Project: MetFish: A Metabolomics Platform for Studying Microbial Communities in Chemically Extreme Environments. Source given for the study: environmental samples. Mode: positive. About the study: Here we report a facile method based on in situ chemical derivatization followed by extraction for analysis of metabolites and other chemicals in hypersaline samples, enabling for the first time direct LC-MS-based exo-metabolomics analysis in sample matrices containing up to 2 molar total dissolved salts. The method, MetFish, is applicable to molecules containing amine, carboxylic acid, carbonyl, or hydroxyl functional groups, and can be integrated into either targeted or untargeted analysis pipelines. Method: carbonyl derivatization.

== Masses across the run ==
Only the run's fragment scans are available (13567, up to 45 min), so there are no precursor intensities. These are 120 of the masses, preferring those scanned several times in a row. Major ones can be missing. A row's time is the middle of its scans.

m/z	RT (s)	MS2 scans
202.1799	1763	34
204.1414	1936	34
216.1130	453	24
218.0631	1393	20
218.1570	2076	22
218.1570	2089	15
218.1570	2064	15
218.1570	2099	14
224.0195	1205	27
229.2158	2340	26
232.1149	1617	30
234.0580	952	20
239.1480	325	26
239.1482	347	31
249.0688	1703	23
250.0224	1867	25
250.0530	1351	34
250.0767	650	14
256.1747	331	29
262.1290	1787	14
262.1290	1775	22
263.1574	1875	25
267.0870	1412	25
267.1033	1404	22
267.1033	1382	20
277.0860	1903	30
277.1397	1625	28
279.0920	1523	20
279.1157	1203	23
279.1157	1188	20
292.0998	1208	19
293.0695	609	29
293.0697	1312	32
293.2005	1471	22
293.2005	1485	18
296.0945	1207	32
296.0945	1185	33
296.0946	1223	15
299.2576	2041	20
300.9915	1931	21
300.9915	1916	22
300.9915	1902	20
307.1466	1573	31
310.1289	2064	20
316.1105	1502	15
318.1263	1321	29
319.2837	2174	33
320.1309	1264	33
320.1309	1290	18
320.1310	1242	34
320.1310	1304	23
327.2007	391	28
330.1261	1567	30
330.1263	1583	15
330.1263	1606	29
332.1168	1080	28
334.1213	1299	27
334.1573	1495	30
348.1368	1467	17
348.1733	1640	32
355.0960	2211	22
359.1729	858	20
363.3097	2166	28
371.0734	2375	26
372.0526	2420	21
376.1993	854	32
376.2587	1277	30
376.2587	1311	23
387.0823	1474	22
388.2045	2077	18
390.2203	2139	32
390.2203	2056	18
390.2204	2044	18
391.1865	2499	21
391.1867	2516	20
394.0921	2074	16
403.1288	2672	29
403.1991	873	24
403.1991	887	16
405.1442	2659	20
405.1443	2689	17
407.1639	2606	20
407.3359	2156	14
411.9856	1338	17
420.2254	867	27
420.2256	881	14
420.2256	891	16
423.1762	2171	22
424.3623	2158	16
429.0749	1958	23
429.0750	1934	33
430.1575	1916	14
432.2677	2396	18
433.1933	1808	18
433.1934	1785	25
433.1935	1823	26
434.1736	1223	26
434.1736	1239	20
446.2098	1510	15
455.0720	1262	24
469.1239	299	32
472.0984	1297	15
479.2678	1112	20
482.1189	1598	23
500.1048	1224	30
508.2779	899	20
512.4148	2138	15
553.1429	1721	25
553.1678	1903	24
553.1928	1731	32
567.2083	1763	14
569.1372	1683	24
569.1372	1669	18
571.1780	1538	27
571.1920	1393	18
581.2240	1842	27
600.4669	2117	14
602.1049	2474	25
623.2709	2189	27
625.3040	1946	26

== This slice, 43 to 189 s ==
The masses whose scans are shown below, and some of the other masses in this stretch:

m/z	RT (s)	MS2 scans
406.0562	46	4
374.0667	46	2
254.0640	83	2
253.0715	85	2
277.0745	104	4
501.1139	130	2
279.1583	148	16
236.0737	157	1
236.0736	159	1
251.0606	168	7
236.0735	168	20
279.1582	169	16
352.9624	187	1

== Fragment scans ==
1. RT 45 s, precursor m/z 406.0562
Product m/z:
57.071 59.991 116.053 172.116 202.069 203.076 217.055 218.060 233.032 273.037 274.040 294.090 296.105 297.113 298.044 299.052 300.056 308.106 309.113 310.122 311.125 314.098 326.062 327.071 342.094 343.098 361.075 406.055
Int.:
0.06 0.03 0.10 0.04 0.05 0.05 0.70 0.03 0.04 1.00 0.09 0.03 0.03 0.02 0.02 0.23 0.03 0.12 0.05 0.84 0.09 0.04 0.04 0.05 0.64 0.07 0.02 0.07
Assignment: Candidate ion formulas, none certain: C22H16NO3S2+, score 0.15. Small ions: 57.071 C4H9+.

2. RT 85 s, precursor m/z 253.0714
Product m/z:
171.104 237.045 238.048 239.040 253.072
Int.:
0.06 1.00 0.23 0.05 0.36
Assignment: Best ion formula, uncertain: C12H14NO3S+. What was isolated is the M+1 isotope of that ion.

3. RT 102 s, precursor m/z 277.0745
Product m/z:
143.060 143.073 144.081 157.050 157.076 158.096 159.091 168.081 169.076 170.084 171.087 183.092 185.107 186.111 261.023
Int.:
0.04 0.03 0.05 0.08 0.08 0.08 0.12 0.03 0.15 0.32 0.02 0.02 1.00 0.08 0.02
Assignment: Reads as calcium adduct ion (CaC14H13N4+).

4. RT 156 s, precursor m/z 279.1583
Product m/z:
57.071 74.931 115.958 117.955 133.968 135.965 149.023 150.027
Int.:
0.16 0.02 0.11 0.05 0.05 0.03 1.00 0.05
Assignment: C16H23O4+; most likely C16H22O4 as [M+H]+. No structure assigned. A better scan would help confirm this.
Fragment ions:
  57.071 C4H9+
  149.023 C8H5O3+ (loss of C8H18O)
Possible structures for C16H22O4 [M+H]+ (probability):
  Dibutyl phthalate, CCCCOC(=O)c1ccccc1C(=O)OCCCC, p=27%
  Diisobutyl phthalate, CC(C)COC(=O)c1ccccc1C(=O)OCC(C)C, p=10%
  Octyl hydrogen phthalate, CCCCCCCCOC(=O)c1ccccc1C(=O)O, p=3%
  something else, p=60%

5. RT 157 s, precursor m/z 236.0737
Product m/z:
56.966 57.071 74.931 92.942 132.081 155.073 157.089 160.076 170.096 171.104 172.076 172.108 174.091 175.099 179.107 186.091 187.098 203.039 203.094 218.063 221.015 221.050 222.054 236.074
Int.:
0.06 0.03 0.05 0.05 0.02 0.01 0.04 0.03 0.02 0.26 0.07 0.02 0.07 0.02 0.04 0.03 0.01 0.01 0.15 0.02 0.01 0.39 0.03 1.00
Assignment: [M+H]+ of C12H13NO2S; best candidate, uncertain: 5-(dimethylamino)naphthalene-1-sulfinic acid, CN(C)c1cccc2c(S(=O)O)cccc12. Likely class: Naphthalenes.
Fragment ions:
  57.071 C4H9+ (loss of C8H5NO2S)
  132.081 C9H10N+ (loss of C3H4O2S)
  160.076 C10H10NO+ (loss of C2H4OS)
  170.096 C12H12N+ (loss of H2O2S)
  172.076 C11H10NO+ (loss of CH4OS)
  186.091 C12H12NO+ (loss of H2OS)
  218.063 C12H12NOS+ (loss of H2O)
  236.074 C12H14NO2S+ precursor
Possible structures for C12H13NO2S [M+H]+ (probability):
  5-(dimethylamino)naphthalene-1-sulfinic acid, CN(C)c1cccc2c(S(=O)O)cccc12, p=53%
  something else, p=47%

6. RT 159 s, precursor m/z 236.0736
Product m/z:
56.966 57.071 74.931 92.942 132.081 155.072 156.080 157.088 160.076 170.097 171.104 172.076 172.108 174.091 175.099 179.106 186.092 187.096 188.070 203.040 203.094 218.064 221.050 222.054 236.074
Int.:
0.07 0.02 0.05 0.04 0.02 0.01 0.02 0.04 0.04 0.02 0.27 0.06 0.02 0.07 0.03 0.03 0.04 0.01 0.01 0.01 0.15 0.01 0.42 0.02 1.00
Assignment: [M+H]+ of C12H13NO2S; best candidate, uncertain: 5-(dimethylamino)naphthalene-1-sulfinic acid, CN(C)c1cccc2c(S(=O)O)cccc12. Likely class: Naphthalenes.
Fragment ions:
  57.071 C4H9+ (loss of C8H5NO2S)
  160.076 C10H10NO+ (loss of C2H4OS)
  170.097 C12H12N+ (loss of H2O2S)
  172.076 C11H10NO+ (loss of CH4OS)
  186.092 C12H12NO+ (loss of H2OS)
  236.074 C12H14NO2S+ precursor
Possible structures for C12H13NO2S [M+H]+ (probability):
  5-(dimethylamino)naphthalene-1-sulfinic acid, CN(C)c1cccc2c(S(=O)O)cccc12, p=53%
  something else, p=47%

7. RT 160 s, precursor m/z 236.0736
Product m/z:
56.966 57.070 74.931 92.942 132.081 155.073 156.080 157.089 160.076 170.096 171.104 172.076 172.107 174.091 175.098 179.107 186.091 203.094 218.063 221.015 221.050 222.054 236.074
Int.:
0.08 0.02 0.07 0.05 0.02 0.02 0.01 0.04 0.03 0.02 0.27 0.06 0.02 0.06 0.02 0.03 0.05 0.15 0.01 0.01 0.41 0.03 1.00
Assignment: [M+H]+ of C12H13NO2S; best candidate, uncertain: 5-(dimethylamino)naphthalene-1-sulfinic acid, CN(C)c1cccc2c(S(=O)O)cccc12.
Fragment ions:
  160.076 C10H10NO+ (loss of C2H4OS)
  170.096 C12H12N+ (loss of H2O2S)
  172.076 C11H10NO+ (loss of CH4OS)
  186.091 C12H12NO+ (loss of H2OS)
  236.074 C12H14NO2S+ precursor
Possible structures for C12H13NO2S [M+H]+ (probability):
  5-(dimethylamino)naphthalene-1-sulfinic acid, CN(C)c1cccc2c(S(=O)O)cccc12, p=52%
  something else, p=48%

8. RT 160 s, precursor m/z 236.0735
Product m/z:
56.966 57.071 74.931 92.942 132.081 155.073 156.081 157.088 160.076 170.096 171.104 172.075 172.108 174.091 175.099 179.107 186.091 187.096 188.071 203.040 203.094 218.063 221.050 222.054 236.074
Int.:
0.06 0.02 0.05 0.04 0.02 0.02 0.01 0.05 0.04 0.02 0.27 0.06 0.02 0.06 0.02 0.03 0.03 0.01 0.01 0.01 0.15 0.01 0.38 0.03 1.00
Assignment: [M+H]+ of C12H13NO2S; best candidate, uncertain: 5-(dimethylamino)naphthalene-1-sulfinic acid, CN(C)c1cccc2c(S(=O)O)cccc12. Likely class: Naphthalenes.
Fragment ions:
  57.071 C4H9+ (loss of C8H5NO2S)
  132.081 C9H10N+ (loss of C3H4O2S)
  160.076 C10H10NO+ (loss of C2H4OS)
  170.096 C12H12N+ (loss of H2O2S)
  172.075 C11H10NO+ (loss of CH4OS)
  186.091 C12H12NO+ (loss of H2OS)
  236.074 C12H14NO2S+ precursor
Possible structures for C12H13NO2S [M+H]+ (probability):
  5-(dimethylamino)naphthalene-1-sulfinic acid, CN(C)c1cccc2c(S(=O)O)cccc12, p=53%
  something else, p=47%

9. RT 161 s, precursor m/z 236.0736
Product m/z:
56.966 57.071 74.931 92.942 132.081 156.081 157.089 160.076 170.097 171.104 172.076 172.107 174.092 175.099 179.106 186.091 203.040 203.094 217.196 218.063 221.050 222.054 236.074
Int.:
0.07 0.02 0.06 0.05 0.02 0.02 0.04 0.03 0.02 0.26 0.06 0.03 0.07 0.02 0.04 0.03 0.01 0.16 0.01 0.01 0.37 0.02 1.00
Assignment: [M+H]+ of C12H13NO2S; best candidate, uncertain: 5-(dimethylamino)naphthalene-1-sulfinic acid, CN(C)c1cccc2c(S(=O)O)cccc12. Likely class: Naphthalenes.
Fragment ions:
  57.071 C4H9+ (loss of C8H5NO2S)
  132.081 C9H10N+ (loss of C3H4O2S)
  156.081 C11H10N+ (loss of CH4O2S)
  160.076 C10H10NO+ (loss of C2H4OS)
  170.097 C12H12N+ (loss of H2O2S)
  172.076 C11H10NO+ (loss of CH4OS)
  186.091 C12H12NO+ (loss of H2OS)
  236.074 C12H14NO2S+ precursor
Possible structures for C12H13NO2S [M+H]+ (probability):
  5-(dimethylamino)naphthalene-1-sulfinic acid, CN(C)c1cccc2c(S(=O)O)cccc12, p=53%
  something else, p=47%

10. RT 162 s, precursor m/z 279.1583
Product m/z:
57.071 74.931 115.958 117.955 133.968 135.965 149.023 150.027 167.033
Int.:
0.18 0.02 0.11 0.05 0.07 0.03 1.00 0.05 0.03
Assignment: C16H23O4+; most likely C16H22O4 as [M+H]+. No structure assigned. Likely class: Benzene and substituted derivatives. A better scan would help confirm this.
Fragment ions:
  57.071 C4H9+
  149.023 C8H5O3+ (loss of C8H18O)
Possible structures for C16H22O4 [M+H]+ (probability):
  Diisobutyl phthalate, CC(C)COC(=O)c1ccccc1C(=O)OCC(C)C, p=16%
  Dibutyl phthalate, CCCCOC(=O)c1ccccc1C(=O)OCCCC, p=9%
  Octyl hydrogen phthalate, CCCCCCCCOC(=O)c1ccccc1C(=O)O, p=8%
  something else, p=67%

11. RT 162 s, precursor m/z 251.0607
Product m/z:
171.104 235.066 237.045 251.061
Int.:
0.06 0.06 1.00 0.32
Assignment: Best ion formula, uncertain: C10H11N4O2S+.
Fragment ions:
  237.045 C9H9N4O2S+ (loss of CH2)
  251.061 C10H11N4O2S+ precursor

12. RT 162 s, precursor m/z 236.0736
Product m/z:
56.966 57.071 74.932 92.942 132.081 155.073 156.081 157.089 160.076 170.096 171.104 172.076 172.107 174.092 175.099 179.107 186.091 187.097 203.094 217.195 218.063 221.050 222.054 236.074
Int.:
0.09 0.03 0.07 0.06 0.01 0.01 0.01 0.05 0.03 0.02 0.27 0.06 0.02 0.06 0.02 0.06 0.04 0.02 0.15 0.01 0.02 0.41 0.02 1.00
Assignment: [M+H]+ of C12H13NO2S; best candidate, uncertain: 5-(dimethylamino)naphthalene-1-sulfinic acid, CN(C)c1cccc2c(S(=O)O)cccc12. Likely class: Naphthalenes.
Fragment ions:
  57.071 C4H9+ (loss of C8H5NO2S)
  160.076 C10H10NO+ (loss of C2H4OS)
  170.096 C12H12N+ (loss of H2O2S)
  172.076 C11H10NO+ (loss of CH4OS)
  186.091 C12H12NO+ (loss of H2OS)
  218.063 C12H12NOS+ (loss of H2O)
  236.074 C12H14NO2S+ precursor
Possible structures for C12H13NO2S [M+H]+ (probability):
  5-(dimethylamino)naphthalene-1-sulfinic acid, CN(C)c1cccc2c(S(=O)O)cccc12, p=52%
  something else, p=48%

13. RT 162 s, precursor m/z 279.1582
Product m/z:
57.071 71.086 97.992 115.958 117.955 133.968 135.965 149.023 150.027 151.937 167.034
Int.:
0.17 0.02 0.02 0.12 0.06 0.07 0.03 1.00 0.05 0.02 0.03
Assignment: C16H23O4+; most likely C16H22O4 as [M+H]+. No structure assigned. Likely class: Benzene and substituted derivatives.
Fragment ions:
  57.071 C4H9+
  149.023 C8H5O3+ (loss of C8H18O)
Possible structures for C16H22O4 [M+H]+ (probability):
  Diisobutyl phthalate, CC(C)COC(=O)c1ccccc1C(=O)OCC(C)C, p=17%
  Dibutyl phthalate, CCCCOC(=O)c1ccccc1C(=O)OCCCC, p=10%
  Octyl hydrogen phthalate, CCCCCCCCOC(=O)c1ccccc1C(=O)O, p=9%
  something else, p=64%

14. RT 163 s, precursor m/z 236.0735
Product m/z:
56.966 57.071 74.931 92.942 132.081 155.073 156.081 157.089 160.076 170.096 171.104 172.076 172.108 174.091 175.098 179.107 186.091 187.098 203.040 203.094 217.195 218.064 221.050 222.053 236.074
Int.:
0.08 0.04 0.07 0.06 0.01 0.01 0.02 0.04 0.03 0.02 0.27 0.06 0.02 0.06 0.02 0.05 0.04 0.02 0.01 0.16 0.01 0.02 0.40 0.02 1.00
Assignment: [M+H]+ of C12H13NO2S; best candidate, uncertain: 5-(dimethylamino)naphthalene-1-sulfinic acid, CN(C)c1cccc2c(S(=O)O)cccc12. Likely class: Naphthalenes.
Fragment ions:
  57.071 C4H9+ (loss of C8H5NO2S)
  156.081 C11H10N+ (loss of CH4O2S)
  160.076 C10H10NO+ (loss of C2H4OS)
  172.076 C11H10NO+ (loss of CH4OS)
  186.091 C12H12NO+ (loss of H2OS)
  218.064 C12H12NOS+ (loss of H2O)
  236.074 C12H14NO2S+ precursor
Possible structures for C12H13NO2S [M+H]+ (probability):
  5-(dimethylamino)naphthalene-1-sulfinic acid, CN(C)c1cccc2c(S(=O)O)cccc12, p=52%
  something else, p=48%

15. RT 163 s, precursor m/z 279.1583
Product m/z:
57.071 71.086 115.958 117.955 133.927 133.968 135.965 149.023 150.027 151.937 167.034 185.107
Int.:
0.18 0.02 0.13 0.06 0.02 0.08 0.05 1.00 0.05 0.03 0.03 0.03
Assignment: C16H23O4+; most likely C16H22O4 as [M+H]+. No structure assigned. Likely class: Benzene and substituted derivatives.
Fragment ions:
  57.071 C4H9+
  149.023 C8H5O3+ (loss of C8H18O)
Possible structures for C16H22O4 [M+H]+ (probability):
  Diisobutyl phthalate, CC(C)COC(=O)c1ccccc1C(=O)OCC(C)C, p=12%
  Octyl hydrogen phthalate, CCCCCCCCOC(=O)c1ccccc1C(=O)O, p=9%
  Dibutyl phthalate, CCCCOC(=O)c1ccccc1C(=O)OCCCC, p=8%
  MEHP, CCCCC(CC)COC(=O)c1ccccc1C(=O)O, p=5%
  something else, p=66%

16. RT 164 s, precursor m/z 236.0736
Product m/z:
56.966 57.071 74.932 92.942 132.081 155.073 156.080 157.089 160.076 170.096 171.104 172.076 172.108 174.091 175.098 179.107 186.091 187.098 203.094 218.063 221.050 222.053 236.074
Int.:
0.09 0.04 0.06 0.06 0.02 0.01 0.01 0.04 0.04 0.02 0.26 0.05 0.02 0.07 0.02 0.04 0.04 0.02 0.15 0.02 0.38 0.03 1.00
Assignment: [M+H]+ of C12H13NO2S; best candidate, uncertain: 5-(dimethylamino)naphthalene-1-sulfinic acid, CN(C)c1cccc2c(S(=O)O)cccc12. Likely class: Naphthalenes.
Fragment ions:
  57.071 C4H9+ (loss of C8H5NO2S)
  132.081 C9H10N+ (loss of C3H4O2S)
  160.076 C10H10NO+ (loss of C2H4OS)
  170.096 C12H12N+ (loss of H2O2S)
  172.076 C11H10NO+ (loss of CH4OS)
  186.091 C12H12NO+ (loss of H2OS)
  218.063 C12H12NOS+ (loss of H2O)
  236.074 C12H14NO2S+ precursor
Possible structures for C12H13NO2S [M+H]+ (probability):
  5-(dimethylamino)naphthalene-1-sulfinic acid, CN(C)c1cccc2c(S(=O)O)cccc12, p=52%
  something else, p=48%

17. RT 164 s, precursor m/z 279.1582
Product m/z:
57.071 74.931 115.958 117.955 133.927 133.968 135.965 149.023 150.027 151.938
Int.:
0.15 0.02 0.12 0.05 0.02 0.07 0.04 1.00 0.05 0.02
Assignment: C16H23O4+; most likely C16H22O4 as [M+H]+. No structure assigned.
Fragment ions:
  57.071 C4H9+
  149.023 C8H5O3+ (loss of C8H18O)
Possible structures for C16H22O4 [M+H]+ (probability):
  Diisobutyl phthalate, CC(C)COC(=O)c1ccccc1C(=O)OCC(C)C, p=17%
  Dibutyl phthalate, CCCCOC(=O)c1ccccc1C(=O)OCCCC, p=11%
  Octyl hydrogen phthalate, CCCCCCCCOC(=O)c1ccccc1C(=O)O, p=10%
  CCCC(CCC)COC(=O)c1ccccc1C(=O)O (in silico), p=3%
  something else, p=59%

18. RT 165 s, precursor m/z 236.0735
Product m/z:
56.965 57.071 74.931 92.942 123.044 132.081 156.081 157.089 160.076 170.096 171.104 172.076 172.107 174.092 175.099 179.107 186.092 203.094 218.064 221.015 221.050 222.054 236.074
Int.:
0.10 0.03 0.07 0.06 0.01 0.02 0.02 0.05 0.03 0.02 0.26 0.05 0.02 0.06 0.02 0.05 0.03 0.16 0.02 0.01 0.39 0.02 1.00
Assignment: [M+H]+ of C12H13NO2S; best candidate, uncertain: 5-(dimethylamino)naphthalene-1-sulfinic acid, CN(C)c1cccc2c(S(=O)O)cccc12. Likely class: Naphthalenes.
Fragment ions:
  57.071 C4H9+ (loss of C8H5NO2S)
  132.081 C9H10N+ (loss of C3H4O2S)
  156.081 C11H10N+ (loss of CH4O2S)
  160.076 C10H10NO+ (loss of C2H4OS)
  170.096 C12H12N+ (loss of H2O2S)
  172.076 C11H10NO+ (loss of CH4OS)
  186.092 C12H12NO+ (loss of H2OS)
  236.074 C12H14NO2S+ precursor
Possible structures for C12H13NO2S [M+H]+ (probability):
  5-(dimethylamino)naphthalene-1-sulfinic acid, CN(C)c1cccc2c(S(=O)O)cccc12, p=52%
  something else, p=48%

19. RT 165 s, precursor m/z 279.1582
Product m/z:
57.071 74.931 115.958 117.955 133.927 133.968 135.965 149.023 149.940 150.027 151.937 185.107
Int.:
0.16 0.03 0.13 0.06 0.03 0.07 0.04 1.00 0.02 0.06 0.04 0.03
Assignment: C16H23O4+; most likely C16H22O4 as [M+H]+. No structure assigned. Likely class: Benzene and substituted derivatives.
Fragment ions:
  57.071 C4H9+
  149.023 C8H5O3+ (loss of C8H18O)
Possible structures for C16H22O4 [M+H]+ (probability):
  Diisobutyl phthalate, CC(C)COC(=O)c1ccccc1C(=O)OCC(C)C, p=9%
  Octyl hydrogen phthalate, CCCCCCCCOC(=O)c1ccccc1C(=O)O, p=8%
  Dibutyl phthalate, CCCCOC(=O)c1ccccc1C(=O)OCCCC, p=7%
  something else, p=76%

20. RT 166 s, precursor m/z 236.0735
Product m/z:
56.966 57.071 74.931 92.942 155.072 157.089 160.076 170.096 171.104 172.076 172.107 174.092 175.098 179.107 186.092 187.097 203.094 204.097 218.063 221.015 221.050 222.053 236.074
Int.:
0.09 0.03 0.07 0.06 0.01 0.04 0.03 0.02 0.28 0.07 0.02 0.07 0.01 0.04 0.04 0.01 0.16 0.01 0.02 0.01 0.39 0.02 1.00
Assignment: [M+H]+ of C12H13NO2S; best candidate, uncertain: 5-(dimethylamino)naphthalene-1-sulfinic acid, CN(C)c1cccc2c(S(=O)O)cccc12.
Fragment ions:
  57.071 C4H9+ (loss of C8H5NO2S)
  160.076 C10H10NO+ (loss of C2H4OS)
  170.096 C12H12N+ (loss of H2O2S)
  172.076 C11H10NO+ (loss of CH4OS)
  186.092 C12H12NO+ (loss of H2OS)
  218.063 C12H12NOS+ (loss of H2O)
  236.074 C12H14NO2S+ precursor
Possible structures for C12H13NO2S [M+H]+ (probability):
  5-(dimethylamino)naphthalene-1-sulfinic acid, CN(C)c1cccc2c(S(=O)O)cccc12, p=52%
  something else, p=48%

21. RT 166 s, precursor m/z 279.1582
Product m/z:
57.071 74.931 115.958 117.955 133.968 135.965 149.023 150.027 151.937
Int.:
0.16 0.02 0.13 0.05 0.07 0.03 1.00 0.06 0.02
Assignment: C16H23O4+; most likely C16H22O4 as [M+H]+. No structure assigned. Likely class: Benzene and substituted derivatives. A better scan would help confirm this.
Fragment ions:
  57.071 C4H9+
  149.023 C8H5O3+ (loss of C8H18O)
Possible structures for C16H22O4 [M+H]+ (probability):
  Diisobutyl phthalate, CC(C)COC(=O)c1ccccc1C(=O)OCC(C)C, p=8%
  Octyl hydrogen phthalate, CCCCCCCCOC(=O)c1ccccc1C(=O)O, p=7%
  Dibutyl phthalate, CCCCOC(=O)c1ccccc1C(=O)OCCCC, p=6%
  something else, p=79%

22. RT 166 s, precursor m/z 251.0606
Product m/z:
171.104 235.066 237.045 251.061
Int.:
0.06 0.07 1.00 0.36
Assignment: Best ion formula, uncertain: C10H11N4O2S+.
Fragment ions:
  237.045 C9H9N4O2S+ (loss of CH2)
  251.061 C10H11N4O2S+ precursor

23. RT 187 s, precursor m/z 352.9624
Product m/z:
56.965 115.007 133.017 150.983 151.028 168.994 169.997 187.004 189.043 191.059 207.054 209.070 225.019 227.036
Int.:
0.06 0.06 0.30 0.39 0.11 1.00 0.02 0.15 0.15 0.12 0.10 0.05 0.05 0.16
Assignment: Reads as calcium adduct ion (CaC7H9N2O10S+).

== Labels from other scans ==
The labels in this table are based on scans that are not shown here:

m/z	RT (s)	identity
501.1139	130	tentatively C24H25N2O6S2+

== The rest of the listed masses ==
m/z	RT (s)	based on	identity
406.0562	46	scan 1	no label
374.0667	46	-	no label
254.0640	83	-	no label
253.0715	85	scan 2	perhaps an isotope peak of C12H14NO3S+
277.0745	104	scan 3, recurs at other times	probably a calcium adduct ion (perhaps background, or a peak's tail)
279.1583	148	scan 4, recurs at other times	probably C16H22O4 [M+H]+ (perhaps background, or a peak's tail)
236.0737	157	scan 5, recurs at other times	tentatively 5-(dimethylamino)naphthalene-1-sulfinic acid, C12H13NO2S [M+H]+ (perhaps background, or a peak's tail)
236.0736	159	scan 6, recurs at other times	tentatively 5-(dimethylamino)naphthalene-1-sulfinic acid, C12H13NO2S [M+H]+ (perhaps background, or a peak's tail)
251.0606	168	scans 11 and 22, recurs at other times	tentatively C10H11N4O2S+ (perhaps background, or a peak's tail)
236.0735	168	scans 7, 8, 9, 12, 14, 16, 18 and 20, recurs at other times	tentatively 5-(dimethylamino)naphthalene-1-sulfinic acid, C12H13NO2S [M+H]+ (perhaps background, or a peak's tail)
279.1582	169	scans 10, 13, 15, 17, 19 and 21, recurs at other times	probably C16H22O4 [M+H]+ (perhaps background, or a peak's tail)
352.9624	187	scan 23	probably a calcium adduct ion